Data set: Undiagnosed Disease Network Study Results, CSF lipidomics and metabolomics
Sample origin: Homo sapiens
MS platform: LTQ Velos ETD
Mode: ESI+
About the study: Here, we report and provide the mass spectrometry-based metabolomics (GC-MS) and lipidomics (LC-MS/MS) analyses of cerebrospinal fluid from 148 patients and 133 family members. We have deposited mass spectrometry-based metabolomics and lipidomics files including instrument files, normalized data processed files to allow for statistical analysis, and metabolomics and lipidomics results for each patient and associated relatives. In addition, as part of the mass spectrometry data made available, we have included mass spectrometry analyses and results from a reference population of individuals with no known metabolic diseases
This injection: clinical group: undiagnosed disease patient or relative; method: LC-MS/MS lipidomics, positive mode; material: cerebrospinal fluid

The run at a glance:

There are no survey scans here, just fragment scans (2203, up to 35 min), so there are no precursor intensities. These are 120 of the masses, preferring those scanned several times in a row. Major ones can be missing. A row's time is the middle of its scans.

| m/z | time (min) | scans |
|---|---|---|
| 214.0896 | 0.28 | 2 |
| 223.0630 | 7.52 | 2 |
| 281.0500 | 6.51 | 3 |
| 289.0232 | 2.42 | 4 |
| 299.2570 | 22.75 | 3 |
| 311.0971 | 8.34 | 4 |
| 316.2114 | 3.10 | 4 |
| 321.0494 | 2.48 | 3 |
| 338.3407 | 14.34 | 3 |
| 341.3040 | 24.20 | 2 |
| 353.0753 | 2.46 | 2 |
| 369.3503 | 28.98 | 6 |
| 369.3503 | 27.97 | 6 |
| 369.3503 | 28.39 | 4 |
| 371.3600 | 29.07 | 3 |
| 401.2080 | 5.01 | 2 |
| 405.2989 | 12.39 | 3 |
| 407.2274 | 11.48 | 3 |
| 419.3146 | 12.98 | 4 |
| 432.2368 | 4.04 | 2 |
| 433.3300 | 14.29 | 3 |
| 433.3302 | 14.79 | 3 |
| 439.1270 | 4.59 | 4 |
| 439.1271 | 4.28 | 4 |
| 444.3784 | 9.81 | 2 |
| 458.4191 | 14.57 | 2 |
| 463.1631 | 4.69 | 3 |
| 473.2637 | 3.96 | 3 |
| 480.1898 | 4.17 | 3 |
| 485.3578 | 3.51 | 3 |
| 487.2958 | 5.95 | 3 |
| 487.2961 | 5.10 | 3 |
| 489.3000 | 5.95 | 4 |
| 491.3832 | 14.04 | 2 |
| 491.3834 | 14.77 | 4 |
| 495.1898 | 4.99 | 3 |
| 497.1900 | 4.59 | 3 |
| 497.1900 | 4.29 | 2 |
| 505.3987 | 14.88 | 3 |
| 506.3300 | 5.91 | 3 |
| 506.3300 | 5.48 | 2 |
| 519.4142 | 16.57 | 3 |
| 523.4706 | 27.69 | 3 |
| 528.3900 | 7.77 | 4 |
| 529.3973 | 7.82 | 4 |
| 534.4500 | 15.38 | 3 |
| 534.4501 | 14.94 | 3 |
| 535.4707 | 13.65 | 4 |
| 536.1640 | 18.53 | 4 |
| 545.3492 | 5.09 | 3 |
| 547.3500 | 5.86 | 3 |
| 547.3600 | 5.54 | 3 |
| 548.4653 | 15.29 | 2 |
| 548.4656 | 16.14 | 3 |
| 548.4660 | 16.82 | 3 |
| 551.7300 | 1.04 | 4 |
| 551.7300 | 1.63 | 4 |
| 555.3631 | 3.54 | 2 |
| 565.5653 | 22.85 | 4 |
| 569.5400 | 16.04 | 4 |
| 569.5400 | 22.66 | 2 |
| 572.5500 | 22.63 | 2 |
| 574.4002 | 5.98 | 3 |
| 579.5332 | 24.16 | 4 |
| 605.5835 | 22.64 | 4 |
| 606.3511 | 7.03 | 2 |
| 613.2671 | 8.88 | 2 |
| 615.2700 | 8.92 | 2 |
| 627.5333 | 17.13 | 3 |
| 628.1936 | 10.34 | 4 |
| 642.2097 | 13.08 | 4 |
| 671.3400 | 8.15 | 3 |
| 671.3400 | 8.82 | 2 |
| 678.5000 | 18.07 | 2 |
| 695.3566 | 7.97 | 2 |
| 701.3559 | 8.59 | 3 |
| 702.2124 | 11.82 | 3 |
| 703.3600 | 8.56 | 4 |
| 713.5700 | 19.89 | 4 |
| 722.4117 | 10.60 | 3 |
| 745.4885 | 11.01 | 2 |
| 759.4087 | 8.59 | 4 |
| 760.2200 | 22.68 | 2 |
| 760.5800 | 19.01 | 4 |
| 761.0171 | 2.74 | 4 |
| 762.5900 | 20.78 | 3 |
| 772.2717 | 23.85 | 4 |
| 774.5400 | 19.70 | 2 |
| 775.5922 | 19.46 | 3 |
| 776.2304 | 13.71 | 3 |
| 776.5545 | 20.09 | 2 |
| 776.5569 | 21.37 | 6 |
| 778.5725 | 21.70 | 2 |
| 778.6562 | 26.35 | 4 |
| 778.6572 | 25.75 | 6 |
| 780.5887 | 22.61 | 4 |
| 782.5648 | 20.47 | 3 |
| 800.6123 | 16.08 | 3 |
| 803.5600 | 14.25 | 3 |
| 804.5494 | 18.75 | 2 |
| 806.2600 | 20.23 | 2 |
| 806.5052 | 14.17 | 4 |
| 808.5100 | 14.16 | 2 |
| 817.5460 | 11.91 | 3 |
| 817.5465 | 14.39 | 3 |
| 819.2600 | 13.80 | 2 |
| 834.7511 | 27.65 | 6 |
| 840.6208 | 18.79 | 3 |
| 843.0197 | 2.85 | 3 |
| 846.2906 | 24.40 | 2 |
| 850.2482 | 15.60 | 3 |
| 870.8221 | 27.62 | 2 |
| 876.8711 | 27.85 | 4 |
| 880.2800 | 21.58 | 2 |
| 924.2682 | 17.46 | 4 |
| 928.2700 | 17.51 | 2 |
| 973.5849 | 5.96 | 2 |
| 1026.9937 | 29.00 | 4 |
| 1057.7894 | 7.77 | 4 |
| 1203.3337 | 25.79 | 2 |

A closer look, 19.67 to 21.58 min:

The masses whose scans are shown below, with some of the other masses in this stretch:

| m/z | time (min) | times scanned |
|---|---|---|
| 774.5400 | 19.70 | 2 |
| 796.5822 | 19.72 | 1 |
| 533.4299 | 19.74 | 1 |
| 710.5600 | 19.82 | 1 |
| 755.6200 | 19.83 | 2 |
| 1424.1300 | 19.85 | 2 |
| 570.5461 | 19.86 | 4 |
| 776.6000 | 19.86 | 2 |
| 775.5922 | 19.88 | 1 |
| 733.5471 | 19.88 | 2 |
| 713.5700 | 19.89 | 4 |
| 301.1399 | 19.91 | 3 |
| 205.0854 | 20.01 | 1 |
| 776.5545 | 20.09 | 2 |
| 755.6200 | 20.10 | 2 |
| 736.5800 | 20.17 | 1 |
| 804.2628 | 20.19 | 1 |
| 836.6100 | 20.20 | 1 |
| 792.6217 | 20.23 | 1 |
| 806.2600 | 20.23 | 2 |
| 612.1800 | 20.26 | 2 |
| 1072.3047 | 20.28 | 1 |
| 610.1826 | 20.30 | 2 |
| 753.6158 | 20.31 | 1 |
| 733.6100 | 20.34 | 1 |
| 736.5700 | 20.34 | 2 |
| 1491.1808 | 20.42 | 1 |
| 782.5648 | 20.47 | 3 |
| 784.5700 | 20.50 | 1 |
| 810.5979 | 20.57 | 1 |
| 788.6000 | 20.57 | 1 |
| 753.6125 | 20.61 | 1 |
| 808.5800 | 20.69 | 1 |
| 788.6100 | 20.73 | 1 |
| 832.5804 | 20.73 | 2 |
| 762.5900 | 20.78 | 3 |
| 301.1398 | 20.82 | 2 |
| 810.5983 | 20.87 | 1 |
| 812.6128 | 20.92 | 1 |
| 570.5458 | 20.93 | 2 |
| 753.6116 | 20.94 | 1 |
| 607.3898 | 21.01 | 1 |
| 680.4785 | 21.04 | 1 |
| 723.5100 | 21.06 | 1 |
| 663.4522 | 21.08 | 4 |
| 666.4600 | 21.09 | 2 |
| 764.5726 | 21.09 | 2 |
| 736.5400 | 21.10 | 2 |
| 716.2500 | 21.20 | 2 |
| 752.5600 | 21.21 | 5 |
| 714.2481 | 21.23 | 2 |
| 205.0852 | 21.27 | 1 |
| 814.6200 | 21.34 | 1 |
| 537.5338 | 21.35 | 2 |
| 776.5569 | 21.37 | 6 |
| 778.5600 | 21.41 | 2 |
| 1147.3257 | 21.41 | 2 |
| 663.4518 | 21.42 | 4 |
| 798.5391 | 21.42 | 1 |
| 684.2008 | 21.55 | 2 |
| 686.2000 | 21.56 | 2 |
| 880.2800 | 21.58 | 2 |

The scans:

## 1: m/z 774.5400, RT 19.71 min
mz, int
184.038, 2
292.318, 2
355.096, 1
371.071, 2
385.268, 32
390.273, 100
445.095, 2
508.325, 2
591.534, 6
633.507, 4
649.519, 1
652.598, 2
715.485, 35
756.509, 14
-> Ion formula probably C45H77NO7P+.

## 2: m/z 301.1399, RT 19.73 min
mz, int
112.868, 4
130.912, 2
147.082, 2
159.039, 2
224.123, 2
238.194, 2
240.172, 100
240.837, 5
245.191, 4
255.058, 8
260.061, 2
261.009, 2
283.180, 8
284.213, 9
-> The ion is C16H22NaO4+. Another ion of the same compound would help confirm this.

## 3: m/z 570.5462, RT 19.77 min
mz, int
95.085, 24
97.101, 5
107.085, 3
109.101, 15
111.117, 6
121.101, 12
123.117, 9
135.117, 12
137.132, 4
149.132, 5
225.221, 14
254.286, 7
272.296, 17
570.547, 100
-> Fragments with one fitting formula: 149.132 C11H17+, 137.132 C10H17+, 135.117 C10H15+, 123.117 C9H15+, 121.101 C9H13+, 111.117 C8H15+, 109.101 C8H13+, 107.085 C8H11+, 97.101 C7H13+, 95.085 C7H11+. Formula: undetermined. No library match.

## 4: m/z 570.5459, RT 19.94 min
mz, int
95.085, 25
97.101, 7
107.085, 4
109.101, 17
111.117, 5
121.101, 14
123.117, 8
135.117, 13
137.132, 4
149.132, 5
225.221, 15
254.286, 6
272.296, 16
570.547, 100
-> Fragments with one fitting formula: 149.132 C11H17+, 137.132 C10H17+, 135.117 C10H15+, 123.117 C9H15+, 121.101 C9H13+, 111.117 C8H15+, 109.101 C8H13+, 107.085 C8H11+, 97.101 C7H13+, 95.085 C7H11+. Formula: undetermined. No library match.

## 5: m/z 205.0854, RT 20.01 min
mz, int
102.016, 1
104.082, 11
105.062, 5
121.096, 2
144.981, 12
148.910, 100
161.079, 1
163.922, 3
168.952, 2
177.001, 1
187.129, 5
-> Ion formula probably C12H13O3+. This scan alone may not settle the call. Much of the strong signal is not assigned to this ion.

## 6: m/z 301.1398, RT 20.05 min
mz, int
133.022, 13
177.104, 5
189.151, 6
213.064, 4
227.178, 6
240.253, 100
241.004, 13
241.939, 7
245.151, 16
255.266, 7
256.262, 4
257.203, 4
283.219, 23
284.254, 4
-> The ion is C16H22NaO4+. Another ion of the same compound would help confirm this.

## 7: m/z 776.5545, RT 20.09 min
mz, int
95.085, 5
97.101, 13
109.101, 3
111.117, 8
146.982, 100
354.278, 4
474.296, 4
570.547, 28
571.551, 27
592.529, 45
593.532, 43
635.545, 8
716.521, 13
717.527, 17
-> Fragments with one fitting formula: 111.117 C8H15+, 97.101 C7H13+. Formula: undetermined. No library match.

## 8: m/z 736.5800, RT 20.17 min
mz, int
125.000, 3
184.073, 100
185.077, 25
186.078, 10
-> A weak lead: PC O-32:0;O, C40H82NO8P, [M+H]+. Confidence 0.83.
Peak formulas, by exact mass: 184.073 C5H15NO4P+

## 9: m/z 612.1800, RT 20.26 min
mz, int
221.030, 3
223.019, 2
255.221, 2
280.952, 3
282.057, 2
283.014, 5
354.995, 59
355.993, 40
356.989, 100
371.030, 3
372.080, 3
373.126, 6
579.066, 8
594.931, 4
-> Reads as siloxane background ion. This scan alone may not settle the call. Confidence 0.93.

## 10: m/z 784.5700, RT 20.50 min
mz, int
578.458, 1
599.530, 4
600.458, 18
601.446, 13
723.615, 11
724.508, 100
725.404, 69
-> Ion formula probably C42H82NNaO8P+. The selected precursor is its M+2 isotope peak.

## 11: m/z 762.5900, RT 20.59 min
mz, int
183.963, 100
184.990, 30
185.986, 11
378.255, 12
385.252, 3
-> Ion formula probably C42H83NO8P+. The selected precursor is its M+2 isotope peak. Confidence 0.52.

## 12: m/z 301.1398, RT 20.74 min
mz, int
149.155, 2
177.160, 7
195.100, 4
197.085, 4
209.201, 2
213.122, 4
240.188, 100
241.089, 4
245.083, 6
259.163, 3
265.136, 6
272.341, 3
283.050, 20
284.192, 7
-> The ion is C16H22NaO4+. Another ion of the same compound would help confirm this.

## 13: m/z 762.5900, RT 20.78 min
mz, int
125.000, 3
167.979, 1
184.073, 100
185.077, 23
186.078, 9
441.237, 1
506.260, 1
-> Probably PC 34:1, C42H82NO8P, as [M+H]+. The selected precursor is its M+2 isotope peak. Confidence 0.87.

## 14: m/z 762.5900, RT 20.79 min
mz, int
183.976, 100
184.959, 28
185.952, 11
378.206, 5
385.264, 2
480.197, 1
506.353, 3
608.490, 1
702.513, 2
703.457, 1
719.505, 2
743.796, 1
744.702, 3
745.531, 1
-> Ion formula probably C42H83NO8P+. The selected precursor is its M+2 isotope peak. Confidence 0.54.

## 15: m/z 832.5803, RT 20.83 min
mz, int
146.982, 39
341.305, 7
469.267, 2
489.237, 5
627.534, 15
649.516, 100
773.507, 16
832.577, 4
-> A weak lead: PC 38:4, C46H84NO8P, [M+Na]+. Confidence 0.50.
Peak formulas, by exact mass: 146.982 C2H5NaO4P+; 341.305 C21H41O3+; 489.237 C25H39NaO6P+; 773.507 C43H75NaO8P+ (loss of C3H9N); 832.577 C46H84NNaO8P+ precursor

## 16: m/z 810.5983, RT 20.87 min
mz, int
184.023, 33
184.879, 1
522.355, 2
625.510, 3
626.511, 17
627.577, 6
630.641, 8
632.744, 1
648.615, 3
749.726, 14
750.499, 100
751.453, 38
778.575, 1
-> The ion is C46H85NO8P+. This scan alone may not settle the call. Much of the strong signal is not assigned to this ion.

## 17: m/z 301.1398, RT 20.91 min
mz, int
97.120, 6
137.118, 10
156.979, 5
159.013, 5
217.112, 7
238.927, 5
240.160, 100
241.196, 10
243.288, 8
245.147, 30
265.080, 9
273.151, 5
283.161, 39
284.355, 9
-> The ion is C16H22NaO4+. Another ion of the same compound would help confirm this.

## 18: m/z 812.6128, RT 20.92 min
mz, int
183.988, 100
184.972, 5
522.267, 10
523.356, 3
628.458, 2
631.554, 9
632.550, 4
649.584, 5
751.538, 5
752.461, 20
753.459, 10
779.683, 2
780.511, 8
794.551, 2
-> Ion formula probably C46H87NO8P+. This scan alone may not settle the call.

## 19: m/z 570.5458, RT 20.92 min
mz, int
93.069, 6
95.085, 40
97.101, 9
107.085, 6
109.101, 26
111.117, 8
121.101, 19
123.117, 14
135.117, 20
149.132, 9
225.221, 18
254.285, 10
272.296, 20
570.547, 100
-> Fragments with one fitting formula: 149.132 C11H17+, 135.117 C10H15+, 123.117 C9H15+, 121.101 C9H13+, 111.117 C8H15+, 109.101 C8H13+, 107.085 C8H11+, 97.101 C7H13+, 95.085 C7H11+, 93.069 C7H9+. Formula: undetermined. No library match.

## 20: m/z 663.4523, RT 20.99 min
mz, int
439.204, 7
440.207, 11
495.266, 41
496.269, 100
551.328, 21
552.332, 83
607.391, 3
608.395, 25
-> [M+H]+ of C42H63O4P, probably Tris(2,4-di-tert-butylphenyl)phosphate, CC(C)(C)c1ccc(OP(=O)(Oc2ccc(C(C)(C)C)cc2C(C)(C)C)Oc2ccc(C(C)(C)C)cc2C(C)(C)C)c(C(C)(C)C)c1.

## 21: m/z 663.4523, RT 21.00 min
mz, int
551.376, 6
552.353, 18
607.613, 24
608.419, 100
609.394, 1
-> The ion is C42H64O4P+. This scan alone may not settle the call.

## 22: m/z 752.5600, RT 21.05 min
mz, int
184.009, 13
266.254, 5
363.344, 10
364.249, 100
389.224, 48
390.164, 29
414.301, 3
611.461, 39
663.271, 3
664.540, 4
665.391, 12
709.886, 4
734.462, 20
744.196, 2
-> Ion formula probably C43H79NO7P+. This scan alone may not settle the call. Confidence 0.79.
Peak formulas, by exact mass: 364.249 C21H34NO4+; 389.224 C23H34O3P+

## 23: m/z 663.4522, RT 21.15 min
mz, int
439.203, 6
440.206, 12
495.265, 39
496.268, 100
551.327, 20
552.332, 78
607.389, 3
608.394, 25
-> [M+H]+ of C42H63O4P, probably Tris(2,4-di-tert-butylphenyl)phosphate, CC(C)(C)c1ccc(OP(=O)(Oc2ccc(C(C)(C)C)cc2C(C)(C)C)Oc2ccc(C(C)(C)C)cc2C(C)(C)C)c(C(C)(C)C)c1.

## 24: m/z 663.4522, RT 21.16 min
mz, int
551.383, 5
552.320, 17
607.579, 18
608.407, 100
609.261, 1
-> The ion is C42H64O4P+. This scan alone may not settle the call. Much of the strong signal is not assigned to this ion.

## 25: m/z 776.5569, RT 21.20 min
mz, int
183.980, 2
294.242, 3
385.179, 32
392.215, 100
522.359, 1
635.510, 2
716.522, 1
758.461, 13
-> The ion is C45H79NO7P+. This scan alone may not settle the call.

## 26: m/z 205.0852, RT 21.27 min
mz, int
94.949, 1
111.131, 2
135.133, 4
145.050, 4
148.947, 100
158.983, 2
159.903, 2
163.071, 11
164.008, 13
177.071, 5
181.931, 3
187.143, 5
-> Ion formula probably C12H13O3+. This scan alone may not settle the call. Much of the strong signal is not assigned to this ion.

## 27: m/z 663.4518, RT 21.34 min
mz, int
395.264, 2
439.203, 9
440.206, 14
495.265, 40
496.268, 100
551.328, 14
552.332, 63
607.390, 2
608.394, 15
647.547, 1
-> [M+H]+ of C42H63O4P, probably Tris(2,4-di-tert-butylphenyl)phosphate, CC(C)(C)c1ccc(OP(=O)(Oc2ccc(C(C)(C)C)cc2C(C)(C)C)Oc2ccc(C(C)(C)C)cc2C(C)(C)C)c(C(C)(C)C)c1.

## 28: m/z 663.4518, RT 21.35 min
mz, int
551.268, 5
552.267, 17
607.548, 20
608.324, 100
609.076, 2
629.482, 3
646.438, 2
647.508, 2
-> The ion is C42H64O4P+. This scan alone may not settle the call. Much of the strong signal is not assigned to this ion.

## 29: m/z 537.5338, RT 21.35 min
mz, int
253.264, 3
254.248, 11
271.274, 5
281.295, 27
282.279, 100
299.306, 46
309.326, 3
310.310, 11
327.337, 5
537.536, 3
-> Tentatively N-[2-(hexadecanoylamino)ethyl]hexadecanamide, CCCCCCCCCCCCCCCC(=O)NCCNC(=O)CCCCCCCCCCCCCCC or a related isomer (C34H68N2O2, [M+H]+). Confidence 0.57. Likely class: Fatty Acyls.
Peak formulas, by exact mass: 254.248 C16H32NO+; 271.274 C16H35N2O+; 281.295 C18H37N2+; 282.279 C18H36NO+; 299.306 C18H39N2O+; 310.310 C20H40NO+; 327.337 C20H43N2O+; 537.536 C34H69N2O2+ precursor

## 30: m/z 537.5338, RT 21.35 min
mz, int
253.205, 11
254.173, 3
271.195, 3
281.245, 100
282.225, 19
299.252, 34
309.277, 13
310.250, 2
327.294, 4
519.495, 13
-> The ion is C34H69N2O2+. This scan alone may not settle the call. Much of the strong signal is not assigned to this ion.

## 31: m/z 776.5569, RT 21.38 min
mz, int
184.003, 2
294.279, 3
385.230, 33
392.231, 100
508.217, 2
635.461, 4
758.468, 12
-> The ion is C45H79NO7P+. This scan alone may not settle the call. Confidence 0.96.

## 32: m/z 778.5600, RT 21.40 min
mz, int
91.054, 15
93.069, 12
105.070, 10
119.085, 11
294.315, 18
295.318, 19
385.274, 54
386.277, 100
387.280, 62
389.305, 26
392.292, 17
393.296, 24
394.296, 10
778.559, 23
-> Ion formula probably C45H79NO7P+. The selected precursor is its M+2 isotope peak. Confidence 0.50.

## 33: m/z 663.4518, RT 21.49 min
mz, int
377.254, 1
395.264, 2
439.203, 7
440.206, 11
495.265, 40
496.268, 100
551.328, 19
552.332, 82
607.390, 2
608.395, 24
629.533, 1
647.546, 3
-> [M+H]+ of C42H63O4P, probably Tris(2,4-di-tert-butylphenyl)phosphate, CC(C)(C)c1ccc(OP(=O)(Oc2ccc(C(C)(C)C)cc2C(C)(C)C)Oc2ccc(C(C)(C)C)cc2C(C)(C)C)c(C(C)(C)C)c1.

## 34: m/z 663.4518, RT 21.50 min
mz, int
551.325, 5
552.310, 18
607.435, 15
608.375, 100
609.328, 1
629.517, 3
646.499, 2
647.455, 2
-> The ion is C42H64O4P+. This scan alone may not settle the call. Much of the strong signal is not assigned to this ion.

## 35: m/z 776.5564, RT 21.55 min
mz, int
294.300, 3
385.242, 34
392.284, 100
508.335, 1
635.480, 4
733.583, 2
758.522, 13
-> Ion formula probably C45H79NO7P+. Confidence 0.51.
Peak formulas, by exact mass: 635.480 C38H68O5P+ (loss of C7H11NO2); 758.522 C45H75O7P+•

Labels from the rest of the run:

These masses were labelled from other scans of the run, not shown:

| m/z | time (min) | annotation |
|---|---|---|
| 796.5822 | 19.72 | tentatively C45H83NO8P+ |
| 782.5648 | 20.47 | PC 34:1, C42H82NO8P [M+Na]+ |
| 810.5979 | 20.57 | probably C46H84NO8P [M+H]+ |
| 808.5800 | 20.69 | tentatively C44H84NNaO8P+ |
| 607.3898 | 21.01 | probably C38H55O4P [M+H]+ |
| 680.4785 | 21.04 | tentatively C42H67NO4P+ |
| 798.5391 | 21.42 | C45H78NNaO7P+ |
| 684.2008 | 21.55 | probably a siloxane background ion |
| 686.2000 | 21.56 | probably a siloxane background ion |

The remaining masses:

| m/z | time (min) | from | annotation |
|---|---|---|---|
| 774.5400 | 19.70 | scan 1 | tentatively C45H77NO7P+ |
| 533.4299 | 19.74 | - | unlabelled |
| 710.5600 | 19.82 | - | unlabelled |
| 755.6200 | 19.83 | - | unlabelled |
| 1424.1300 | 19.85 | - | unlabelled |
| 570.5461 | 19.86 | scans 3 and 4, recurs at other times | unlabelled (perhaps background, or a peak's tail) |
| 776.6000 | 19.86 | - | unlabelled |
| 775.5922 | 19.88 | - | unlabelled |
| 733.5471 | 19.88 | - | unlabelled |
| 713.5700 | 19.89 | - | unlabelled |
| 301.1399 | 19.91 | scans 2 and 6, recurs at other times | probably C16H22NaO4+ (perhaps background, or a peak's tail) |
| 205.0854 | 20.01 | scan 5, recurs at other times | tentatively C12H13O3+ (the spectrum may be mixed) (perhaps background, or a peak's tail) |
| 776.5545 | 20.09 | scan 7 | unlabelled |
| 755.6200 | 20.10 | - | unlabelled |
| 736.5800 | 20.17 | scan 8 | tentatively PC O-32:0;O, C40H82NO8P [M+H]+ |
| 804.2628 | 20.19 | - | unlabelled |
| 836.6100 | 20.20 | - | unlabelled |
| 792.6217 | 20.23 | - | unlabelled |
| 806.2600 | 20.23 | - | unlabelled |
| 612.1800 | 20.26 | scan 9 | probably a siloxane background ion |
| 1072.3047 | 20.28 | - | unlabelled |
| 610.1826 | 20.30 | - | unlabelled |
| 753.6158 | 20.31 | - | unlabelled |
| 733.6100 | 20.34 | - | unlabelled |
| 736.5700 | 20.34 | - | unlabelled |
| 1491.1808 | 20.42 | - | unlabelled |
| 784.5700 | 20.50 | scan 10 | perhaps an isotope peak of C42H82NNaO8P+ |
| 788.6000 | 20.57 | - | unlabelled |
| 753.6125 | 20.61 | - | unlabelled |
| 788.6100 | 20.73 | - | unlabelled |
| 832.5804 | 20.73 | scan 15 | tentatively PC 38:4, C46H84NO8P [M+Na]+ |
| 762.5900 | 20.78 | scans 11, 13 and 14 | perhaps an isotope peak of C42H83NO8P+ |
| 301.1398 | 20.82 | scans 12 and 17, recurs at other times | probably C16H22NaO4+ (perhaps background, or a peak's tail) |
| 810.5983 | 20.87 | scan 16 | probably C46H85NO8P+ (the spectrum may be mixed) |
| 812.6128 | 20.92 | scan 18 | tentatively C46H87NO8P+ |
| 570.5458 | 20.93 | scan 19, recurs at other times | unlabelled (perhaps background, or a peak's tail) |
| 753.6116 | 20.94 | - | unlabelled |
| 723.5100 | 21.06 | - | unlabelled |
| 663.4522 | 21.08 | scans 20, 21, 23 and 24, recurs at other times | likely Tris(2,4-di-tert-butylphenyl)phosphate, C42H63O4P [M+H]+, usually a lab contaminant (perhaps background, or a peak's tail) |
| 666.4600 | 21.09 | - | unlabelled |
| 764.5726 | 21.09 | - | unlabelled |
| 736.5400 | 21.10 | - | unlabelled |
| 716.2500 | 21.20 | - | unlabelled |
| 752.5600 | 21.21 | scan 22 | tentatively C43H79NO7P+ |
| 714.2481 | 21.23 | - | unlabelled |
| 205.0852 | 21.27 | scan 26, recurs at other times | tentatively C12H13O3+ (the spectrum may be mixed) (perhaps background, or a peak's tail) |
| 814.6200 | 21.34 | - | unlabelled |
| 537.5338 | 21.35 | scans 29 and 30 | tentatively N-[2-(hexadecanoylamino)ethyl]hexadecanamide or an isomer, C34H68N2O2 [M+H]+, usually a lab contaminant |
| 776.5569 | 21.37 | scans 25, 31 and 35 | probably C45H79NO7P+ |
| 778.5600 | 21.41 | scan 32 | perhaps an isotope peak of C45H79NO7P+ |
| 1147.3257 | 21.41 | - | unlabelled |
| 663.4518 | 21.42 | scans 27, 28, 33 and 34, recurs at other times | likely Tris(2,4-di-tert-butylphenyl)phosphate, C42H63O4P [M+H]+, usually a lab contaminant (perhaps background, or a peak's tail) |
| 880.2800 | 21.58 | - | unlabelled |